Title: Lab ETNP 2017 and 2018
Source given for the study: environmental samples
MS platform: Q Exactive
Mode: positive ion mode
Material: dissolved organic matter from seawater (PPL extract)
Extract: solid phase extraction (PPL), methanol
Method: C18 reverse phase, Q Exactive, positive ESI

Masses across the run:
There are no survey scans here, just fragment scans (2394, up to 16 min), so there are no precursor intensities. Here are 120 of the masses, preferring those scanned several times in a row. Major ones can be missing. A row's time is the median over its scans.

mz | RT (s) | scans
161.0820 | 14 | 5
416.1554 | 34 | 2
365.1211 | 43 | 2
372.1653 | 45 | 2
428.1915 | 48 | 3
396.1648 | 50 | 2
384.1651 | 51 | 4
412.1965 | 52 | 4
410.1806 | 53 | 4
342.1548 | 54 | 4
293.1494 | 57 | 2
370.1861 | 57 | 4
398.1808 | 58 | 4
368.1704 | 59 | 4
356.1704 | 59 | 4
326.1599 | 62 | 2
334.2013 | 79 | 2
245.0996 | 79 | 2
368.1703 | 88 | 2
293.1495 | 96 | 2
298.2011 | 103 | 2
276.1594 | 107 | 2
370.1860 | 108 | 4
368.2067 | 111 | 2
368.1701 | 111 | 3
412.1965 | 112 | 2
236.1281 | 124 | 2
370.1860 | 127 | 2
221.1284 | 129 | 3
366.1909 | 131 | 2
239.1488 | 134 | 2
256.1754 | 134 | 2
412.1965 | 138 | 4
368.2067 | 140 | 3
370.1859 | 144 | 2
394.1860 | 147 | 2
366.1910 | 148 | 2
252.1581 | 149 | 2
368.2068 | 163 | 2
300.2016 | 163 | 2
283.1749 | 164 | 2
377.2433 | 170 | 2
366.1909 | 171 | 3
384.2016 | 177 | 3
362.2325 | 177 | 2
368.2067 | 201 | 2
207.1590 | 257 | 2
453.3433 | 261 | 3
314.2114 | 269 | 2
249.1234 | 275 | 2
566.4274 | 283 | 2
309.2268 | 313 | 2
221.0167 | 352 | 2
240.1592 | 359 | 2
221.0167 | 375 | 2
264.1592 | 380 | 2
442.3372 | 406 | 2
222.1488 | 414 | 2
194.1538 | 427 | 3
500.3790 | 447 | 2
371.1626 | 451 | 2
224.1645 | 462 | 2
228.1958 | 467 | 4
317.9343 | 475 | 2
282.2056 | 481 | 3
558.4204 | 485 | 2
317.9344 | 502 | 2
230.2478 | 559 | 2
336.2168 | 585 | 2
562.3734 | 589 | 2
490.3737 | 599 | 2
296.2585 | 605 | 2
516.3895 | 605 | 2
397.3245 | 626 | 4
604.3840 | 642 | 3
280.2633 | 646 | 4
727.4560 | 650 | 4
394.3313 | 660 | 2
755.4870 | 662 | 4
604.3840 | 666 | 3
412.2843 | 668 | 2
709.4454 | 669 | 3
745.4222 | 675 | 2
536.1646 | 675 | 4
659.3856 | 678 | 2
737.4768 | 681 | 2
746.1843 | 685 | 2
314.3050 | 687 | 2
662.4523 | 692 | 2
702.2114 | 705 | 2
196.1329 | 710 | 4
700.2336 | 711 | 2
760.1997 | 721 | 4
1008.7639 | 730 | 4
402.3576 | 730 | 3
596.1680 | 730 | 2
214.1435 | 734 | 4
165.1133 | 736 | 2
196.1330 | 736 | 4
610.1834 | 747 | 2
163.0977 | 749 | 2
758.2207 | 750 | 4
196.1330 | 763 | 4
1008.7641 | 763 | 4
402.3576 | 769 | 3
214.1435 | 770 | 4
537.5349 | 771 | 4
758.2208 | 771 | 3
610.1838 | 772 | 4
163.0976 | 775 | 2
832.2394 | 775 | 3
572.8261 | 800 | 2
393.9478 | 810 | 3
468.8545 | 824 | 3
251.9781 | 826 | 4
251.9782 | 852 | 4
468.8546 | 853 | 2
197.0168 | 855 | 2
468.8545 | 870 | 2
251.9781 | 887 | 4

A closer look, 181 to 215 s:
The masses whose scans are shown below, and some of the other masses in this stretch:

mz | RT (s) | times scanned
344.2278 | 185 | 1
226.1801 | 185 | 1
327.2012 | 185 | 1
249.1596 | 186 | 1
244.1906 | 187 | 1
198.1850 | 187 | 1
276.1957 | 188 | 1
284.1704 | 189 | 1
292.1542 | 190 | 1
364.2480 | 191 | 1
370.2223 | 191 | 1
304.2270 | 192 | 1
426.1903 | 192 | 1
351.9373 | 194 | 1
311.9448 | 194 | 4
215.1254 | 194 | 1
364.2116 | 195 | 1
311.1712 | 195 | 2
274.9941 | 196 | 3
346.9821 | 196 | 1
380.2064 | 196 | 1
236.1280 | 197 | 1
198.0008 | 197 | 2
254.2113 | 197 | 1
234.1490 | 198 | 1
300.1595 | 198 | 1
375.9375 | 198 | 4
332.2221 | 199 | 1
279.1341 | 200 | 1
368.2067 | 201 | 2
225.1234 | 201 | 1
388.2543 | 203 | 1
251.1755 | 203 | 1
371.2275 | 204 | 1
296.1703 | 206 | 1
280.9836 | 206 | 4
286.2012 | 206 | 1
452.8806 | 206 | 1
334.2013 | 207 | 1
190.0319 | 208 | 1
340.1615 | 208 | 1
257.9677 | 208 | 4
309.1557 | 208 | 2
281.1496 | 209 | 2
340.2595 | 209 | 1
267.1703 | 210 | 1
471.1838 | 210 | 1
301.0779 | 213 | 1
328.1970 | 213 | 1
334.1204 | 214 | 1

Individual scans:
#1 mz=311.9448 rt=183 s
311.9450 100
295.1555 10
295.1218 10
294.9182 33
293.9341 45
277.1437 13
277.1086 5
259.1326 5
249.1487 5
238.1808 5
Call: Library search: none. Formula: undetermined. Losses from the precursor: NH3 to 294.9182, H2O to 293.9341.

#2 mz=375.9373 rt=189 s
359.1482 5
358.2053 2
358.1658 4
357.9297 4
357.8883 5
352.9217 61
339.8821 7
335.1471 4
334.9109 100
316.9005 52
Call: Reads as inorganic or metal-containing ion. Estimated probability 0.80.

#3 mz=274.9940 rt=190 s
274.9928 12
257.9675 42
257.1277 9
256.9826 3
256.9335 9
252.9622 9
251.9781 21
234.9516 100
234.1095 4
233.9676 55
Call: Reads as inorganic or metal-containing ion. Estimated probability 0.80.

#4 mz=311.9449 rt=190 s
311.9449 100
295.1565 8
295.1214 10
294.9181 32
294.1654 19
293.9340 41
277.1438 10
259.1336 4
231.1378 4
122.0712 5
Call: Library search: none. Formula: undetermined. Losses from the precursor: NH3 to 294.9181, H2O to 293.9340.

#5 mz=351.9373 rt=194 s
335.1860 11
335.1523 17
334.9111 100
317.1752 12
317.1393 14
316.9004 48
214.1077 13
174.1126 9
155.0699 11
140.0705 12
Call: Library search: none. Formula: undetermined. Losses from the precursor: NH3 to 334.9111, H2O + NH3 to 316.9004. Low-mass fragments fit 140.0705 C7H10NO2+.

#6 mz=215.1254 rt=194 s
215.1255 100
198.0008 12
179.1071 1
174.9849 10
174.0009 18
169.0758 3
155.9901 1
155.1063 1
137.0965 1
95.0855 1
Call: Composition C9H20NaO4+; not identified further. Another ion of the same compound would help confirm this.

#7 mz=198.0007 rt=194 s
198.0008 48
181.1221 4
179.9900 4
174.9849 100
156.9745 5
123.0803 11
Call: Reads as metal adduct ion. Estimated probability 0.51.

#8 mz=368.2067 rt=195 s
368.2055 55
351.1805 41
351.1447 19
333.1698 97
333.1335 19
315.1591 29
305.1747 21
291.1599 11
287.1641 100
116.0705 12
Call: Ion C19H30NO6+, likely [M+NH4]+ of C19H26O6; structure open. Estimated probability 0.96.
Peak formulas, by exact mass:
  m/z 368.2055 C19H30NO6+ (precursor)
  m/z 351.1805 C19H27O6+
  m/z 333.1698 C19H25O5+
  m/z 315.1591 C19H23O4+
  m/z 305.1747 C18H25O4+
  m/z 291.1599 C17H23O4+
  m/z 287.1641 C18H23O3+

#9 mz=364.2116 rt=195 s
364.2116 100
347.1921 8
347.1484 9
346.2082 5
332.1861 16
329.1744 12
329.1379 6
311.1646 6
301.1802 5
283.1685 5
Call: Composition C20H30NO5+; not identified further. Estimated probability 0.99.
Peak formulas, by exact mass:
  m/z 364.2116 C20H30NO5+ (precursor)
  m/z 332.1861 C19H26NO4+
  m/z 329.1744 C20H25O4+
  m/z 311.1646 C20H23O3+
  m/z 301.1802 C19H25O3+
  m/z 283.1685 C19H23O2+

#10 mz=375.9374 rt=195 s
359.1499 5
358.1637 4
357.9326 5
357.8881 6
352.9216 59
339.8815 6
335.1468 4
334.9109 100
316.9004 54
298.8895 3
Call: Reads as inorganic or metal-containing ion. Estimated probability 0.80.

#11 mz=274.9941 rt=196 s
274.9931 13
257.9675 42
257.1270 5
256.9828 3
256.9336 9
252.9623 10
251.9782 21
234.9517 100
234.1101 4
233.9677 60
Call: Reads as inorganic or metal-containing ion. Estimated probability 0.80.

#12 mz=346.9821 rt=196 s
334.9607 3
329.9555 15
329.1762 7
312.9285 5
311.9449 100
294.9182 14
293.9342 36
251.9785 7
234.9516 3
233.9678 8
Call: Reads as inorganic or metal-containing ion. Estimated probability 0.80.

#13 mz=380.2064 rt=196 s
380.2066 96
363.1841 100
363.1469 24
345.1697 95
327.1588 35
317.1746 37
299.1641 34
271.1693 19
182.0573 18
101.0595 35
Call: Ion C20H30NO6+, likely [M+NH4]+ of C20H26O6; structure open. Estimated probability 0.95.
Peak formulas, by exact mass:
  m/z 380.2066 C20H30NO6+ (precursor)
  m/z 345.1697 C20H25O5+
  m/z 327.1588 C20H23O4+
  m/z 317.1746 C19H25O4+
  m/z 299.1641 C19H23O3+
  m/z 271.1693 C18H23O2+
  m/z 182.0573 C9H10O4+•
  m/z 101.0595 C5H9O2+

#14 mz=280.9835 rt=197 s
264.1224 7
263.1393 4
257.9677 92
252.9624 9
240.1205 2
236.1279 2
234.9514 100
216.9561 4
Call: Reads as inorganic or metal-containing ion. A better scan would help confirm this. Estimated probability 0.78.

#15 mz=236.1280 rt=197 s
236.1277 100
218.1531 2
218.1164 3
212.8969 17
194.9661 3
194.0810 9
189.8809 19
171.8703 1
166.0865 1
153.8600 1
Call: Ion formula probably C13H18NO3+.

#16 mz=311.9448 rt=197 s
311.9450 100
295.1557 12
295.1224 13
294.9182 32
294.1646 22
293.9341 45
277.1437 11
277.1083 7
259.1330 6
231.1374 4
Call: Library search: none. Formula: undetermined. Losses from the precursor: NH3 to 294.9182, H2O to 293.9341.

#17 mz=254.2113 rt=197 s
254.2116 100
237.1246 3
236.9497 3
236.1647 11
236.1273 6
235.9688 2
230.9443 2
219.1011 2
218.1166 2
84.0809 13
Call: Composition C15H28NO2+; not identified further.

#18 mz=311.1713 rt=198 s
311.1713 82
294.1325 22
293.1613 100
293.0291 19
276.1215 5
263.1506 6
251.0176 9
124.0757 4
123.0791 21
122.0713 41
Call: Ion formula probably C14H23N4O4+. The call may need more than this one scan. Estimated probability 0.59.
Peak formulas, by exact mass:
  m/z 311.1713 C14H23N4O4+ (precursor)
  m/z 293.1613 C14H21N4O3+
  m/z 263.1506 C13H19N4O2+
  m/z 123.0791 C6H9N3+•
  m/z 122.0713 C6H8N3+

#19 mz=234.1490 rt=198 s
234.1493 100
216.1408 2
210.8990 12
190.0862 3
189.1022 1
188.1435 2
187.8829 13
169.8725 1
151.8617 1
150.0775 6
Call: Composition C14H20NO2+; not identified further. A better scan would help confirm this.

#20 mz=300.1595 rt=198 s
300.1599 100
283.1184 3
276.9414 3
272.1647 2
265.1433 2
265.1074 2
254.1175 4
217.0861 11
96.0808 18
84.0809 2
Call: Composition C18H22NO3+; not identified further. Estimated probability 0.99.
Peak formulas, by exact mass:
  m/z 300.1599 C18H22NO3+ (precursor)
  m/z 272.1647 C17H22NO2+
  m/z 254.1175 C16H16NO2+
  m/z 217.0861 C13H13O3+
  m/z 96.0808 C6H10N+
  m/z 84.0809 C5H10N+

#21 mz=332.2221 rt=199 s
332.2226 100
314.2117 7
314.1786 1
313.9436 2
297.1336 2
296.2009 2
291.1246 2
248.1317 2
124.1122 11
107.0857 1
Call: Composition C20H30NO3+; not identified further. Estimated probability 0.99.
Peak formulas, by exact mass:
  m/z 332.2226 C20H30NO3+ (precursor)
  m/z 314.2117 C20H28NO2+
  m/z 296.2009 C20H26NO+
  m/z 124.1122 C8H14N+
  m/z 107.0857 C8H11+

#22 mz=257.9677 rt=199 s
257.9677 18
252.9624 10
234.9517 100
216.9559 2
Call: Reads as inorganic or metal-containing ion. Estimated probability 0.65.

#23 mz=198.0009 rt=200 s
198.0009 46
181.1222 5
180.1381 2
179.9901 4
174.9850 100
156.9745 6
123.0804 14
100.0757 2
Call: Reads as metal adduct ion. Estimated probability 0.51.

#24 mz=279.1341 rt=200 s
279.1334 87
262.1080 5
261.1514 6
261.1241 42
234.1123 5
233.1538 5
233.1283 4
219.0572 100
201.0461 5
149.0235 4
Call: Composition C14H19N2O4+; not identified further. A better scan would help confirm this.

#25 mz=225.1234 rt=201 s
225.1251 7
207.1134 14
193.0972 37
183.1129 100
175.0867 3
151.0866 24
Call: Ion C11H17N2O3+, likely [M+H]+ of C11H16N2O3; structure open. Estimated probability 0.87.
Peak formulas, by exact mass:
  m/z 225.1251 C11H17N2O3+ (precursor)
  m/z 207.1134 C11H15N2O2+
  m/z 193.0972 C10H13N2O2+
  m/z 183.1129 C9H15N2O2+
  m/z 151.0866 C8H11N2O+

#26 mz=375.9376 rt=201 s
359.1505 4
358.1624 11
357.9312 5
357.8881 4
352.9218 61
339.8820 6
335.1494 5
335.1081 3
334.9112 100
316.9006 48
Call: Reads as inorganic or metal-containing ion. Estimated probability 0.80.

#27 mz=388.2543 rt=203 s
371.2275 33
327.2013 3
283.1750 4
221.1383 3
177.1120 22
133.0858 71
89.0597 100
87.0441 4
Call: C16H34O9, seen as [M+NH4]+; assigned to Octaethylene glycol, OCCOCCOCCOCCOCCOCCOCCOCCO. Estimated probability 0.92. Class: Organooxygen compounds.
Peak formulas, by exact mass:
  m/z 371.2275 C16H35O9+
  m/z 177.1120 C8H17O4+
  m/z 133.0858 C6H13O3+
  m/z 89.0597 C4H9O2+
Ranked candidates for C16H34O9 [M+NH4]+:
  Octaethylene glycol, OCCOCCOCCOCCOCCOCCOCCOCCO: 0.92
  other: 0.08

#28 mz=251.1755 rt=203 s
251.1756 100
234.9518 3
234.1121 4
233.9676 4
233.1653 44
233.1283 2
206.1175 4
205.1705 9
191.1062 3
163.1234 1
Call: Ion C14H23N2O2+, likely [M+H]+ of C14H22N2O2; structure open. Estimated probability 0.96.
Peak formulas, by exact mass:
  m/z 251.1756 C14H23N2O2+ (precursor)
  m/z 233.1653 C14H21N2O+
  m/z 206.1175 C12H16NO2+
  m/z 205.1705 C13H21N2+
  m/z 191.1062 C12H15O2+

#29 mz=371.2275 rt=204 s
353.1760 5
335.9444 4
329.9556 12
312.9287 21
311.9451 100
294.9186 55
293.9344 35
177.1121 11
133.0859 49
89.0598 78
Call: Comes out with scan 27, and together they fit one molecule, C16H34O9, as [M+NH4]+ there and [M+H]+ here. That would make the ion C16H35O9+.

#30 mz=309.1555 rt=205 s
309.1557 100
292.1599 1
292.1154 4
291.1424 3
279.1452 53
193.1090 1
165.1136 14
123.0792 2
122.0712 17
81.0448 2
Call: Ion formula probably C14H21N4O4+. Estimated probability 0.85.
Peak formulas, by exact mass:
  m/z 309.1557 C14H21N4O4+ (precursor)
  m/z 279.1452 C13H19N4O3+
  m/z 165.1136 C8H13N4+
  m/z 122.0712 C6H8N3+
  m/z 81.0448 C4H5N2+

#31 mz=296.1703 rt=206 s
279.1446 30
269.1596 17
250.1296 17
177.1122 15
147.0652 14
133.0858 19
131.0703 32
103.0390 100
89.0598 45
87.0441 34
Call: Tentatively 1,4,7,10,13,16-hexaoxacyclooctadecan-2-one, O=C1COCCOCCOCCOCCOCCO1 (C12H22O7, [M+NH4]+). Estimated probability 0.65.
Peak formulas, by exact mass:
  m/z 279.1446 C12H23O7+
  m/z 269.1596 C11H25O7+
  m/z 177.1122 C8H17O4+
  m/z 147.0652 C6H11O4+
  m/z 133.0858 C6H13O3+
  m/z 131.0703 C6H11O3+
  m/z 103.0390 C4H7O3+
  m/z 89.0598 C4H9O2+
  m/z 87.0441 C4H7O2+
Ranked candidates for C12H22O7 [M+NH4]+:
  1,4,7,10,13,16-hexaoxacyclooctadecan-2-one, O=C1COCCOCCOCCOCCOCCO1: 0.65
  other: 0.35

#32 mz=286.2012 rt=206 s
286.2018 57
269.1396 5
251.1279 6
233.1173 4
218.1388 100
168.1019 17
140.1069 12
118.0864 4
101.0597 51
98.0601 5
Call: Composition C15H28NO4+; not identified further. Estimated probability 0.96.
Peak formulas, by exact mass:
  m/z 286.2018 C15H28NO4+ (precursor)
  m/z 218.1388 C10H20NO4+
  m/z 168.1019 C9H14NO2+
  m/z 140.1069 C8H14NO+
  m/z 118.0864 C5H12NO2+
  m/z 101.0597 C5H9O2+
  m/z 98.0601 C5H8NO+

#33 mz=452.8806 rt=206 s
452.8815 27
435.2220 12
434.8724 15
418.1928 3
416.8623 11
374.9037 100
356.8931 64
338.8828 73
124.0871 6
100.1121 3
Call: Reads as inorganic or metal-containing ion. Estimated probability 0.80.

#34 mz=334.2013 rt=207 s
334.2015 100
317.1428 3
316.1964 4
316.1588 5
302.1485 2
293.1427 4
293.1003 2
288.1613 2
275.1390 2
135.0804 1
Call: Ion formula probably C19H28NO4+.

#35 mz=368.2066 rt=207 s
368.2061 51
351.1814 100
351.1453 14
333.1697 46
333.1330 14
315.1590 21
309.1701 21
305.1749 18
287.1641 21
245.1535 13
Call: Ion C19H30NO6+, likely [M+NH4]+ of C19H26O6; structure open. Estimated probability 0.95.
Peak formulas, by exact mass:
  m/z 368.2061 C19H30NO6+ (precursor)
  m/z 351.1814 C19H27O6+
  m/z 333.1697 C19H25O5+
  m/z 315.1590 C19H23O4+
  m/z 309.1701 C17H25O5+
  m/z 305.1749 C18H25O4+
  m/z 287.1641 C18H23O3+
  m/z 245.1535 C16H21O2+

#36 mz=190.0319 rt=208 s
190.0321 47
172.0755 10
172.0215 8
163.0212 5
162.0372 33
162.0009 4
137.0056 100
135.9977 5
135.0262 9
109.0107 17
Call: Composition C10H8NOS+; not identified further. Estimated probability 0.99.
Peak formulas, by exact mass:
  m/z 190.0321 C10H8NOS+ (precursor)
  m/z 172.0215 C10H6NS+
  m/z 163.0212 C9H7OS+
  m/z 162.0372 C9H8NS+
  m/z 137.0056 C7H5OS+
  m/z 135.0262 C8H7S+
  m/z 109.0107 C6H5S+

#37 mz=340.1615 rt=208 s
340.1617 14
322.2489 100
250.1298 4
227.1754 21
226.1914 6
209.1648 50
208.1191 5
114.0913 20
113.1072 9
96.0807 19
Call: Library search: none. Formula: undetermined. Low-mass fragments fit 114.0913 C6H12NO+, 113.1072 C6H13N2+, 96.0807 C6H10N+.

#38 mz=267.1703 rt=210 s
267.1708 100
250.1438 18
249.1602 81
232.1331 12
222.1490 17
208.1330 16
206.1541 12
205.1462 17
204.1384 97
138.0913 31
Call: Composition C14H23N2O3+; not identified further. Estimated probability 1.00.
Peak formulas, by exact mass:
  m/z 267.1708 C14H23N2O3+ (precursor)
  m/z 250.1438 C14H20NO3+
  m/z 249.1602 C14H21N2O2+
  m/z 232.1331 C14H18NO2+
  m/z 222.1490 C13H20NO2+
  m/z 208.1330 C12H18NO2+
  m/z 206.1541 C13H20NO+
  m/z 205.1462 C13H19NO+•
  m/z 204.1384 C13H18NO+
  m/z 138.0913 C8H12NO+

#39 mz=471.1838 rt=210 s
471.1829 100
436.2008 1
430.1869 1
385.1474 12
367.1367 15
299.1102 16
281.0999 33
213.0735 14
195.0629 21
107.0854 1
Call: [M+Na]+ of C20H32O11; a weak lead is CC(O)CC(=O)OC(C)CC(=O)OC(C)CC(=O)OC(C)CC(=O)OC(C)CC(=O)O or something close to it. Estimated probability 0.52. Class: Carboxylic acids and derivatives.
Peak formulas, by exact mass:
  m/z 471.1829 C20H32NaO11+ (precursor)
  m/z 385.1474 C16H26NaO9+
  m/z 367.1367 C16H24NaO8+
  m/z 299.1102 C12H20NaO7+
  m/z 281.0999 C12H18NaO6+
  m/z 213.0735 C8H14NaO5+
  m/z 195.0629 C8H12NaO4+
Ranked candidates for C20H32O11 [M+Na]+:
  CC(O)CC(=O)OC(C)CC(=O)OC(C)CC(=O)OC(C)CC(=O)OC(C)CC(=O)O: 0.46
  other: 0.54

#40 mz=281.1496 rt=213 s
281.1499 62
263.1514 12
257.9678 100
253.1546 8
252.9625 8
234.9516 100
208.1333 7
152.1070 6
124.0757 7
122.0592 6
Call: Composition C14H21N2O4+; not identified further. A better scan would help confirm this. Much of the strong signal is not assigned to this ion.

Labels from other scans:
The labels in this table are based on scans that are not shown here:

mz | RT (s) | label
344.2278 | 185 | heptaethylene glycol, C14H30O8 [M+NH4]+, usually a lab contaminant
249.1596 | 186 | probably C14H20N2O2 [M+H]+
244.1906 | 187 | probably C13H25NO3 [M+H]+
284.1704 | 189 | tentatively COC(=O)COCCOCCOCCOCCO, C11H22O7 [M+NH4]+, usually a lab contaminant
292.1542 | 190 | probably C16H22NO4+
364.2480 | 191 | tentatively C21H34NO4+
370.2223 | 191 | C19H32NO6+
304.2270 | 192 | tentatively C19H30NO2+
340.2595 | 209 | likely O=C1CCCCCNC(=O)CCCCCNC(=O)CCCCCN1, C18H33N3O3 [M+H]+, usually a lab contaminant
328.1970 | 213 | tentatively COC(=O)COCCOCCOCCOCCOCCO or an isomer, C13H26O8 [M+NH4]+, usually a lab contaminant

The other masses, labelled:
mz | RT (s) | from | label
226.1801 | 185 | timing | probably [M+H-H2O]+ of the molecule that gives 244.1906 (C13H25NO3)
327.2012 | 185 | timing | probably [M+H]+ of the molecule that gives 344.2278 (heptaethylene glycol), usually a lab contaminant
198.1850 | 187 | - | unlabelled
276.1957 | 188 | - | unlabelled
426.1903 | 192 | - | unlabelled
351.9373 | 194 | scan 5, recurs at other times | unlabelled (perhaps background, or a peak's tail)
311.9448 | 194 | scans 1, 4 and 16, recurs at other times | unlabelled (perhaps background, or a peak's tail)
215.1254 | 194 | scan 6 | probably C9H20NaO4+
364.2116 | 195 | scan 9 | C20H30NO5+
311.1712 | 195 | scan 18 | tentatively C14H23N4O4+
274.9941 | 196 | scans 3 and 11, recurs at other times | probably an inorganic or metal-containing ion (perhaps background, or a peak's tail)
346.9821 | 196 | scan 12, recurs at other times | probably an inorganic or metal-containing ion (perhaps background, or a peak's tail)
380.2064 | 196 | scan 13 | probably C20H26O6 [M+NH4]+
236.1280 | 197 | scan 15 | tentatively C13H18NO3+
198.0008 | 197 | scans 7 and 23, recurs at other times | probably a metal adduct ion (perhaps background, or a peak's tail)
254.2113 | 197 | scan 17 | probably C15H28NO2+
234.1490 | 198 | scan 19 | probably C14H20NO2+
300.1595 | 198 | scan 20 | C18H22NO3+
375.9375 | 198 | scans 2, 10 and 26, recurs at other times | probably an inorganic or metal-containing ion (perhaps background, or a peak's tail)
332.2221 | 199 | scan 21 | C20H30NO3+
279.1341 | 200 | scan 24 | probably C14H19N2O4+
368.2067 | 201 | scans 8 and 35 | probably C19H26O6 [M+NH4]+
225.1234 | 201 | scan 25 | probably C11H16N2O3 [M+H]+
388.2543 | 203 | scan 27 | Octaethylene glycol, C16H34O9 [M+NH4]+, usually a lab contaminant
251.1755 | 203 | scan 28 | probably C14H22N2O2 [M+H]+
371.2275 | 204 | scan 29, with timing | probably [M+H]+ of the molecule that gives 388.2543 (Octaethylene glycol), usually a lab contaminant
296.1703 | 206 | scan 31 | tentatively 1,4,7,10,13,16-hexaoxacyclooctadecan-2-one, C12H22O7 [M+NH4]+, usually a lab contaminant
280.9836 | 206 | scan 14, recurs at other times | probably an inorganic or metal-containing ion (perhaps background, or a peak's tail)
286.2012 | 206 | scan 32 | C15H28NO4+
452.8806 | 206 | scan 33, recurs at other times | probably an inorganic or metal-containing ion (perhaps background, or a peak's tail)
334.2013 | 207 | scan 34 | tentatively C19H28NO4+
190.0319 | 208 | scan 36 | C10H8NOS+
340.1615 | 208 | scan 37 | unlabelled
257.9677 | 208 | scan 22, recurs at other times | probably an inorganic or metal-containing ion (perhaps background, or a peak's tail)
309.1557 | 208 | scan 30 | tentatively C14H21N4O4+
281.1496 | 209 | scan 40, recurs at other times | probably C14H21N2O4+ (the spectrum may be mixed) (perhaps background, or a peak's tail)
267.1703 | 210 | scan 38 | C14H23N2O3+
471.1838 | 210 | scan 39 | tentatively CC(O)CC(=O)OC(C)CC(=O)OC(C)CC(=O)OC(C)CC(=O)OC(C)CC(=O)O or an isomer, C20H32O11 [M+Na]+
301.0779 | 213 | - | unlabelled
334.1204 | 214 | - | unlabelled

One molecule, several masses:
- At 185 s, 2 masses probably come from one molecule, heptaethylene glycol (C14H30O8), usually a lab contaminant: 344.2278 [M+NH4]+ and 327.2012 [M+H]+.
- At 187 s, 2 masses probably come from one molecule, C13H25NO3: 244.1906 [M+H]+ and 226.1801 [M+H-H2O]+.
- At 203 s, 2 masses probably come from one molecule, Octaethylene glycol (C16H34O9), usually a lab contaminant: 388.2543 [M+NH4]+ and 371.2275 [M+H]+.